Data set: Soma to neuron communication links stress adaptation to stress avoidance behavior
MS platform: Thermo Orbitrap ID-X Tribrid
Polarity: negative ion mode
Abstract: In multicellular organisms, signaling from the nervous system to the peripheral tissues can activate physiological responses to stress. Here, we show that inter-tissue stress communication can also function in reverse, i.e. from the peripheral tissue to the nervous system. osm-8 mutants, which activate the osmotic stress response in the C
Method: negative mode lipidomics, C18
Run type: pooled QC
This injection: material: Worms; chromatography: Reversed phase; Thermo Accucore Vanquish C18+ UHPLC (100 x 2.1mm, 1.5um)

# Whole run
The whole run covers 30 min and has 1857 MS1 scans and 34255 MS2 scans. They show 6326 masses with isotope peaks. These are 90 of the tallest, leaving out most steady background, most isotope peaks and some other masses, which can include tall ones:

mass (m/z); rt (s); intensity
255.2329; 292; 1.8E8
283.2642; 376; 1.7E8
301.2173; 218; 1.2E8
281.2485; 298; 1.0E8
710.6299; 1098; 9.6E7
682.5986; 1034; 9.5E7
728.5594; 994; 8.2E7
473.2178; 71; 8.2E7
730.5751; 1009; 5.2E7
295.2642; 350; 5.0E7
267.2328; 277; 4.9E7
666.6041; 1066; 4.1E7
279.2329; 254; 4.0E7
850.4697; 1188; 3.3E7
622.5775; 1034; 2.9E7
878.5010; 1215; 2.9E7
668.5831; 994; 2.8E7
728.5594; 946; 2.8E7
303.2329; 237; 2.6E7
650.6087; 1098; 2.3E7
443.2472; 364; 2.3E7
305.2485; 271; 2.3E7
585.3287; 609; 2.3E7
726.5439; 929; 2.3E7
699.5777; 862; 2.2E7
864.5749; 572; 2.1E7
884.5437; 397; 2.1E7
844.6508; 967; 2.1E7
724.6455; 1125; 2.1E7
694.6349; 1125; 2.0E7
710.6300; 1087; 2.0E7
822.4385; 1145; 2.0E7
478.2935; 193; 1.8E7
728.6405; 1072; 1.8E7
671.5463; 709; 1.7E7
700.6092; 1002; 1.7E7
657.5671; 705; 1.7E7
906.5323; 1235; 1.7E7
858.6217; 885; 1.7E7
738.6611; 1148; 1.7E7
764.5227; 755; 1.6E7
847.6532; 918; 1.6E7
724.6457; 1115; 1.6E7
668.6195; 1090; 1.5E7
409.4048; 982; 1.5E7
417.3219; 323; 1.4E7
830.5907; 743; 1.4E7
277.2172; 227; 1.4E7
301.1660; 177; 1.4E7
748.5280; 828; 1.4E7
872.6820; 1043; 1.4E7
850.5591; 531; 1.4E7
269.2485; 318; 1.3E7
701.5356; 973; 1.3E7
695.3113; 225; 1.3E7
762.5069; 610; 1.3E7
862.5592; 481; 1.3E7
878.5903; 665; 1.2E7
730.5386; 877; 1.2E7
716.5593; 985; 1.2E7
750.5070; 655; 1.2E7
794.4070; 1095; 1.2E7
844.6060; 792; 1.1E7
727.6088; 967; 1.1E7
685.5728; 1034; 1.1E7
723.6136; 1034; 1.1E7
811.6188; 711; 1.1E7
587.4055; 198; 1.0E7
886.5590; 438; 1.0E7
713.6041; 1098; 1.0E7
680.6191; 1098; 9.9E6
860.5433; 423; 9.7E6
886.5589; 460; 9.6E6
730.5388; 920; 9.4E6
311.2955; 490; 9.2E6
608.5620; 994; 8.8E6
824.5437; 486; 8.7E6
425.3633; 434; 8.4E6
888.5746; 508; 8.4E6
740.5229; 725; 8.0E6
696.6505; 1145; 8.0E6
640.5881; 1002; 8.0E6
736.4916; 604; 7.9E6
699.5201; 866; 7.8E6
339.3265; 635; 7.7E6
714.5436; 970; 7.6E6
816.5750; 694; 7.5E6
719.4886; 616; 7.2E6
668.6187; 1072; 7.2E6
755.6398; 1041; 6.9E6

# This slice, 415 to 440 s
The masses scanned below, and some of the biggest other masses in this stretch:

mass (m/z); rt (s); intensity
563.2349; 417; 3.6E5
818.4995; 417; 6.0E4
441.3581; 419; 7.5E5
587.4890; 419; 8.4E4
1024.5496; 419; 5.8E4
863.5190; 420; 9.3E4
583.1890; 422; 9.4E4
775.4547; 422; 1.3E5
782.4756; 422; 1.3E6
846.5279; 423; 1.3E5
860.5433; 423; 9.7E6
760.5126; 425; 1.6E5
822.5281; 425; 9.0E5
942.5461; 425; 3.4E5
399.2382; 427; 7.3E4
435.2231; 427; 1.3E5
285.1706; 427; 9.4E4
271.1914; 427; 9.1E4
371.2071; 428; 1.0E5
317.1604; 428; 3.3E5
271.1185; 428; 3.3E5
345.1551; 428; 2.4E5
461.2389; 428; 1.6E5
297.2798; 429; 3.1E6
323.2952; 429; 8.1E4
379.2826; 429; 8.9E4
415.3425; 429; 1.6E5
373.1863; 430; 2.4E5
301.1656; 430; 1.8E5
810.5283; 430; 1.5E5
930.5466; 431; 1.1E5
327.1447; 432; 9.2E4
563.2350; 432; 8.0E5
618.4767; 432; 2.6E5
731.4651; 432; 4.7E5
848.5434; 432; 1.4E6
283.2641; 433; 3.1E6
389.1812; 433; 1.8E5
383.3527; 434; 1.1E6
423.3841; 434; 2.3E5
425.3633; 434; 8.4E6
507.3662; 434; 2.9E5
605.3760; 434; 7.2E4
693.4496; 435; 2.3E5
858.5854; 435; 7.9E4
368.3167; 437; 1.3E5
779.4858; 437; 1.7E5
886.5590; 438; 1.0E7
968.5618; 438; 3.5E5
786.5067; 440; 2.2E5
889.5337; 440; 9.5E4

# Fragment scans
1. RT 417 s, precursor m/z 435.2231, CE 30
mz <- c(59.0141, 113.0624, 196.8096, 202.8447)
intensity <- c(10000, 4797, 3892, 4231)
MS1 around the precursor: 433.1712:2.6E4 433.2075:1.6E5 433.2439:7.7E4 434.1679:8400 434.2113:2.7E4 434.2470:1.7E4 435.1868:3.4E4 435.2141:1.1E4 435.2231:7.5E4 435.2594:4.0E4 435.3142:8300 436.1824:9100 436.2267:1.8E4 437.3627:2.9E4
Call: Ion formula probably C20H35O10-. Much of the strong signal is not assigned to this ion. The spectrum may be mixed.

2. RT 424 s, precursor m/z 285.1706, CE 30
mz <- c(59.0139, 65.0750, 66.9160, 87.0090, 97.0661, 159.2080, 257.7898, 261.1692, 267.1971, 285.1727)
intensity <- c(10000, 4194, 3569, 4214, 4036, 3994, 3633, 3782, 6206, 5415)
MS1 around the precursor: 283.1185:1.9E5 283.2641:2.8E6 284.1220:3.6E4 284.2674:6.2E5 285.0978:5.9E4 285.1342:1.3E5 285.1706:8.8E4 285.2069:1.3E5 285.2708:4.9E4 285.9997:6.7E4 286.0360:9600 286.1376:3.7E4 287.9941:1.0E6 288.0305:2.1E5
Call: Ion formula probably C15H25O5-. This scan alone may not settle the call. The spectrum may be mixed.

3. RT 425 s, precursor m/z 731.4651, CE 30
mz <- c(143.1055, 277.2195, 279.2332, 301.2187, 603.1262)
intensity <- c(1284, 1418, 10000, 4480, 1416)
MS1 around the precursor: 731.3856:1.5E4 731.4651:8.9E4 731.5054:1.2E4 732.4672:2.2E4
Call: Likely formula C42H69O8P ([M-H]-, ion C42H68O8P-). Class: Glycerophospholipids. This scan alone may not settle the call.
Annotated peaks:
279.2332 C18H31O2-
Ranked candidates for C42H69O8P [M-H]-:
CCC=CCC=CCC=CCC=CCC=CCCCC(=O)OC(COC(=O)CCCCCCCC=CCC=CCCCCC)COP(=O)(O)OC (42%)
CCC=CCC=CCC=CCC=CCC=CCCCC(=O)OCC(COP(=O)(O)OC)OC(=O)CCCCCCCC=CCC=CCCCCC (in silico) (5%)
something else (53%)

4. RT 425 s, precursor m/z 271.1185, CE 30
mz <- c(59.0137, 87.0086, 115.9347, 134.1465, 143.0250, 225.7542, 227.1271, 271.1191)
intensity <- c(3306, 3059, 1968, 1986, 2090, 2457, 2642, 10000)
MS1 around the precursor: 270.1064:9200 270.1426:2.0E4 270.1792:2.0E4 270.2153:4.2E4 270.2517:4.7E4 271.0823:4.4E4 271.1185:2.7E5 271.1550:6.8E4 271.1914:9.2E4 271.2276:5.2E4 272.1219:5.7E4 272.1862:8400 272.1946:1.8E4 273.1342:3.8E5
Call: Ion formula C13H19O6-; adduct and structure open. This scan alone may not settle the call.

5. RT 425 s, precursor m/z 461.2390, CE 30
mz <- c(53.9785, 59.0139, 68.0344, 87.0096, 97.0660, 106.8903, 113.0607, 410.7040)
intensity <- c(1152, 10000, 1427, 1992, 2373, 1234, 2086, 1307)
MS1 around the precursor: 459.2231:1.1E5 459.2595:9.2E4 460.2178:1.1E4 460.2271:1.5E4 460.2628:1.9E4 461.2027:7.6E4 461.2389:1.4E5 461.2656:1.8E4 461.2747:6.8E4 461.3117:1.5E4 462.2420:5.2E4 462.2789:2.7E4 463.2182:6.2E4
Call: Ion formula probably C22H37O10-. The spectrum may be mixed.
Annotated peaks:
59.0139 C2H3O2-
87.0096 C3H3O3-
97.0660 C6H9O-
113.0607 C6H9O2-

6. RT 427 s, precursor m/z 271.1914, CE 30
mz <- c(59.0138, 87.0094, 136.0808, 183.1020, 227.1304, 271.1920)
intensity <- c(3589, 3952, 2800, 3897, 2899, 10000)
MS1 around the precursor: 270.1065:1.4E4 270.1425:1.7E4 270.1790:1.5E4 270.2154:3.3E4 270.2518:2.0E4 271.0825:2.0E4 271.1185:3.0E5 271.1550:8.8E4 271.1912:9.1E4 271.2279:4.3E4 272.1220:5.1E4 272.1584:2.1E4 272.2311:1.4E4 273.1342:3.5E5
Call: Ion formula C15H27O4-; adduct and structure open.
Annotated peaks:
59.0138 C2H3O2-
87.0094 C3H3O3-
183.1020 C10H15O3-
271.1920 C15H27O4- (precursor)

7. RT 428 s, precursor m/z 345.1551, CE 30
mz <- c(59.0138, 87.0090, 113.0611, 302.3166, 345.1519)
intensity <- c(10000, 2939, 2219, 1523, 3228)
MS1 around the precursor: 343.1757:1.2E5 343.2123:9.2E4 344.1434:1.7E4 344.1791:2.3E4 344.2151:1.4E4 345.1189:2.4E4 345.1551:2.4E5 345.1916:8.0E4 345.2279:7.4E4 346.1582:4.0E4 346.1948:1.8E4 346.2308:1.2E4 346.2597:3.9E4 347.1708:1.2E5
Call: Ion formula C16H25O8-; adduct and structure open.
Annotated peaks:
59.0138 C2H3O2-
87.0090 C3H3O3-
113.0611 C6H9O2-
345.1519 C16H25O8- (precursor)

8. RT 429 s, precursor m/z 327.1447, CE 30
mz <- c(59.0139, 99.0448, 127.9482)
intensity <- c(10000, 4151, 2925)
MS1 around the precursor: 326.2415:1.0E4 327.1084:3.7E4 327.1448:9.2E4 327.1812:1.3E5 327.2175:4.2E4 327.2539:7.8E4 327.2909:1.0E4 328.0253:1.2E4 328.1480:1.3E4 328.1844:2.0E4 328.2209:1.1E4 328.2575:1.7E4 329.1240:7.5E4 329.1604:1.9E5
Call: Ion formula C16H23O7-; adduct and structure open.
Annotated peaks:
59.0139 C2H3O2-
99.0448 C5H7O2-

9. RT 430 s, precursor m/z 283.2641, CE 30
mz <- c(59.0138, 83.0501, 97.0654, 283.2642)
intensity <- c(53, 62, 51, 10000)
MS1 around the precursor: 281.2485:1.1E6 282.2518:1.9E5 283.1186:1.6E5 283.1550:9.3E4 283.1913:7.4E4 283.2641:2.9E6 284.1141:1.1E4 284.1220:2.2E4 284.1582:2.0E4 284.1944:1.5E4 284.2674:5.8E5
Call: Ion formula C18H35O2-; adduct and structure open. May be an in-source fragment.
Annotated peaks:
59.0138 C2H3O2-
83.0501 C5H7O-
97.0654 C6H9O-
283.2642 C18H35O2- (precursor)

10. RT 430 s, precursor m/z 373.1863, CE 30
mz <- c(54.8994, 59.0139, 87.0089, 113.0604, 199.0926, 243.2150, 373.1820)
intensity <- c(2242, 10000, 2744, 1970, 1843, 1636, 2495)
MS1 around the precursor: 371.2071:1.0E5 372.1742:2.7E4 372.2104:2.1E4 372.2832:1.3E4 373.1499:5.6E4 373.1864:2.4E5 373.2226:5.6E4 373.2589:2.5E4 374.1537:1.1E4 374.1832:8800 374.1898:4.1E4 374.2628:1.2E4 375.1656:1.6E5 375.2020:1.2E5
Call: Ion formula C18H29O8-; adduct and structure open.
Annotated peaks:
59.0139 C2H3O2-
87.0089 C3H3O3-
113.0604 C6H9O2-

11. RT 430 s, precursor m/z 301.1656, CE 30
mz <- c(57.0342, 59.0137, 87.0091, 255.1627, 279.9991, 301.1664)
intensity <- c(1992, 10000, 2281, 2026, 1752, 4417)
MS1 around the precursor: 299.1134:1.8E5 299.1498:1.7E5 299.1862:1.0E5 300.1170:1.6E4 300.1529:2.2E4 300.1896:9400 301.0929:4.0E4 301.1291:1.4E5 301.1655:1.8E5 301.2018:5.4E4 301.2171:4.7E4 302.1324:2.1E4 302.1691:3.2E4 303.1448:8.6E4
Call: Ion formula C15H25O6-; adduct and structure open.
Annotated peaks:
57.0342 C3H5O-
59.0137 C2H3O2-
87.0091 C3H3O3-
301.1664 C15H25O6- (precursor)

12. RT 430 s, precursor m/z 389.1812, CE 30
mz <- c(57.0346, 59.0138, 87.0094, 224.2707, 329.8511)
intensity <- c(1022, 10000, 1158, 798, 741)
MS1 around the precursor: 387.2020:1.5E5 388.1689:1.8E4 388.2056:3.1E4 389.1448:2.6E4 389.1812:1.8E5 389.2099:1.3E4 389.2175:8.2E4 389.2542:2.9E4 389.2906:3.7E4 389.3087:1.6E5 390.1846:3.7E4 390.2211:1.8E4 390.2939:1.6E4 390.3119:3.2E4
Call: Ion formula C18H29O9-; adduct and structure open.
Annotated peaks:
57.0346 C3H5O-
59.0138 C2H3O2-
87.0094 C3H3O3-

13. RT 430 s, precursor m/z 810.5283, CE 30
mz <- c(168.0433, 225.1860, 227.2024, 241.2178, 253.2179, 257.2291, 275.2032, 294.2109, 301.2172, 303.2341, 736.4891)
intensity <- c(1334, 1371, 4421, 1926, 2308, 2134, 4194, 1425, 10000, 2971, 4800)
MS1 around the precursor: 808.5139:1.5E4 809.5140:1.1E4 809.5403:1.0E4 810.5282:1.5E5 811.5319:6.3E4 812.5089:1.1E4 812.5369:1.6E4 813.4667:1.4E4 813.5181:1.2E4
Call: phosphatidylcholine; PC 34:5; C42H74NO8P; [M+CH3COO]-.
Annotated peaks:
168.0433 C4H11NO4P-
225.1860 C14H25O2-
227.2024 C14H27O2-
241.2178 C15H29O2-
253.2179 C16H29O2-
301.2172 C20H29O2-

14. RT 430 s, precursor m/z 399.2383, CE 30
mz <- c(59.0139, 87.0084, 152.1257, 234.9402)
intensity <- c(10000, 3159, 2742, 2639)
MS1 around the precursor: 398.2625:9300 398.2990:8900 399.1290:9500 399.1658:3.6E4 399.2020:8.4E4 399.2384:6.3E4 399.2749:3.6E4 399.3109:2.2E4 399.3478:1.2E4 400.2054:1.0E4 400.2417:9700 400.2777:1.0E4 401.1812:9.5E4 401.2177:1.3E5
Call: Ion formula C21H35O7-; adduct and structure open.
Annotated peaks:
59.0139 C2H3O2-
87.0084 C3H3O3-

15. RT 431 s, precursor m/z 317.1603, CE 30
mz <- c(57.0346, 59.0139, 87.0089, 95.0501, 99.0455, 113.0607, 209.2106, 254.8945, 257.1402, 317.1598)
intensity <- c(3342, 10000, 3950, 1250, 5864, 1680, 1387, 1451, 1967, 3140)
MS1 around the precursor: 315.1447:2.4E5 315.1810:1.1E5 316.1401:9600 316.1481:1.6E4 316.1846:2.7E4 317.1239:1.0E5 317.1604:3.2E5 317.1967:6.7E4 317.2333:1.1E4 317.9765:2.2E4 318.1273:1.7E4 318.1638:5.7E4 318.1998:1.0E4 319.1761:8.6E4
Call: Ion formula C15H25O7-; adduct and structure open.
Annotated peaks:
57.0346 C3H5O-
59.0139 C2H3O2-
87.0089 C3H3O3-
95.0501 C6H7O-
99.0455 C5H7O2-
113.0607 C6H9O2-
257.1402 C13H21O5-
317.1598 C15H25O7- (precursor)

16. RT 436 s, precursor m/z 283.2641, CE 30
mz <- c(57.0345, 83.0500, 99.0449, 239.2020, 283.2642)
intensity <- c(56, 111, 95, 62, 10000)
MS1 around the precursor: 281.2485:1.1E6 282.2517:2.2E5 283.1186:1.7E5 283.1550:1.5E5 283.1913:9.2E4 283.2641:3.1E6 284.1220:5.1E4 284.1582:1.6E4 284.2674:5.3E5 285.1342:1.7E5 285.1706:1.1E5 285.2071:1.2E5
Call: Likely formula C18H36O2 ([M-H]-, ion C18H35O2-).
Annotated peaks:
57.0345 C3H5O-
83.0500 C5H7O-
99.0449 C5H7O2-
239.2020 C15H27O2-
283.2642 C18H35O2- (precursor)

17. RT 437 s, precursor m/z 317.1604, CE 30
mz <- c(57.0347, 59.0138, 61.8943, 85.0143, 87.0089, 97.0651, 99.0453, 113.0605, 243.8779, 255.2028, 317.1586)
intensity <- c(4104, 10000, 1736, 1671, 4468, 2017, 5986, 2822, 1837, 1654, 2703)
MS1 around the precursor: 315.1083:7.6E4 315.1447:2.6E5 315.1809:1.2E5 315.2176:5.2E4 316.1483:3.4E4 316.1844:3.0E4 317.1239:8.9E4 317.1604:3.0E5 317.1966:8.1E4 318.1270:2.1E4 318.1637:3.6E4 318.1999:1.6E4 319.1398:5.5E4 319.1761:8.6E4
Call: Ion formula C15H25O7-; adduct and structure open.
Annotated peaks:
57.0347 C3H5O-
59.0138 C2H3O2-
87.0089 C3H3O3-
97.0651 C6H9O-
99.0453 C5H7O2-
113.0605 C6H9O2-
317.1586 C15H25O7- (precursor)

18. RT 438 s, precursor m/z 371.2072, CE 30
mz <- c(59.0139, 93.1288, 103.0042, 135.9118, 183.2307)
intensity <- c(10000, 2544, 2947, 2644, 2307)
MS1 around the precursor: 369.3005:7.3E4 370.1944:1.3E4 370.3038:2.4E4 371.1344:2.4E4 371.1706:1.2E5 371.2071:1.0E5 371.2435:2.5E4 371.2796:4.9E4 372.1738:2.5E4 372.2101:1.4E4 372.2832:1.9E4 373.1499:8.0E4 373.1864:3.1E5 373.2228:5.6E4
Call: Ion formula C19H31O7-; adduct and structure open.
Annotated peaks:
59.0139 C2H3O2-
103.0042 C3H3O4-

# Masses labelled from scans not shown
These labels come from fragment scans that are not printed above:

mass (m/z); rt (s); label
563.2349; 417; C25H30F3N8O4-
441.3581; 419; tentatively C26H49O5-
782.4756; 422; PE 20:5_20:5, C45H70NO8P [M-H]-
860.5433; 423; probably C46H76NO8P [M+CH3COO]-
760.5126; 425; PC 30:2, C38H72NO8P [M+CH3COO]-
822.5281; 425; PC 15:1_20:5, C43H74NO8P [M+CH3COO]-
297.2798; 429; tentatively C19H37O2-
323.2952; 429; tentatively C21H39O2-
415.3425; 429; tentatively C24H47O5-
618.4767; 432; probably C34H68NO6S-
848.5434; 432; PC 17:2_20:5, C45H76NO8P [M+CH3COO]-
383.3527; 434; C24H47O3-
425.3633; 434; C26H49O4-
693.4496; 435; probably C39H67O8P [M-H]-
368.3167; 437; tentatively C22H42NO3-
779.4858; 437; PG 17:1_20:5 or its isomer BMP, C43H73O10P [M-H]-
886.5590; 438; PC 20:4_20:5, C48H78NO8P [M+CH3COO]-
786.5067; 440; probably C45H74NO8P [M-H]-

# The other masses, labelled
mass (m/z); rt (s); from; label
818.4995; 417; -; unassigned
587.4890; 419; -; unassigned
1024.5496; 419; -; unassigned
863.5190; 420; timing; probably [M+NO3]- of the molecule that gives 860.5433 (C46H76NO8P)
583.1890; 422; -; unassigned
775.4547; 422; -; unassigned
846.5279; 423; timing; probably [M+HCOO]- of the molecule that gives 860.5433 (C46H76NO8P)
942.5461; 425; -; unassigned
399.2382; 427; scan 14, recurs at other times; C21H35O7- (perhaps background, or a peak's tail)
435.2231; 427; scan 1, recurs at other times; tentatively C20H35O10- (the spectrum may be mixed) (perhaps background, or a peak's tail)
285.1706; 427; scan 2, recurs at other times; tentatively C15H25O5- (the spectrum may be mixed) (perhaps background, or a peak's tail)
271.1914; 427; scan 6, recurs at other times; C15H27O4- (perhaps background, or a peak's tail)
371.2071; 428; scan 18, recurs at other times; C19H31O7- (perhaps background, or a peak's tail)
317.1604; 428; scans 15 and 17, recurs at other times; C15H25O7- (perhaps background, or a peak's tail)
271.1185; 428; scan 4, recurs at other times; probably C13H19O6- (perhaps background, or a peak's tail)
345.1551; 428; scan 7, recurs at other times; C16H25O8- (perhaps background, or a peak's tail)
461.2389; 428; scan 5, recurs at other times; tentatively C22H37O10- (the spectrum may be mixed) (perhaps background, or a peak's tail)
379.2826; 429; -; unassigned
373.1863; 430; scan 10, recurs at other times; C18H29O8- (perhaps background, or a peak's tail)
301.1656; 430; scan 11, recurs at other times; C15H25O6- (perhaps background, or a peak's tail)
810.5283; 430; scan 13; PC 34:5, C42H74NO8P [M+CH3COO]-
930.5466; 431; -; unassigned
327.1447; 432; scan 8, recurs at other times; C16H23O7- (perhaps background, or a peak's tail)
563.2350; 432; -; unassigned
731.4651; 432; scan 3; probably C42H69O8P [M-H]-
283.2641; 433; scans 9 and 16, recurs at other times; probably C18H36O2 [M-H]- (perhaps background, or a peak's tail)
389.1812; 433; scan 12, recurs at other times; C18H29O9- (perhaps background, or a peak's tail)
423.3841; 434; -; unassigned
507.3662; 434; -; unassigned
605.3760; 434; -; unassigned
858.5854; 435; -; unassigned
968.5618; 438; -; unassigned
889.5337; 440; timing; probably [M+NO3]- of the molecule that gives 886.5590 (PC 20:4_20:5)

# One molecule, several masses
- At 423 s, 3 masses probably come from one molecule, C46H76NO8P: 860.5433 [M+CH3COO]-, 846.5279 [M+HCOO]- and 863.5190 [M+NO3]-.
- At 438 s, 2 masses probably come from one molecule, PC 20:4_20:5 (C48H78NO8P): 886.5590 [M+CH3COO]- and 889.5337 [M+NO3]-.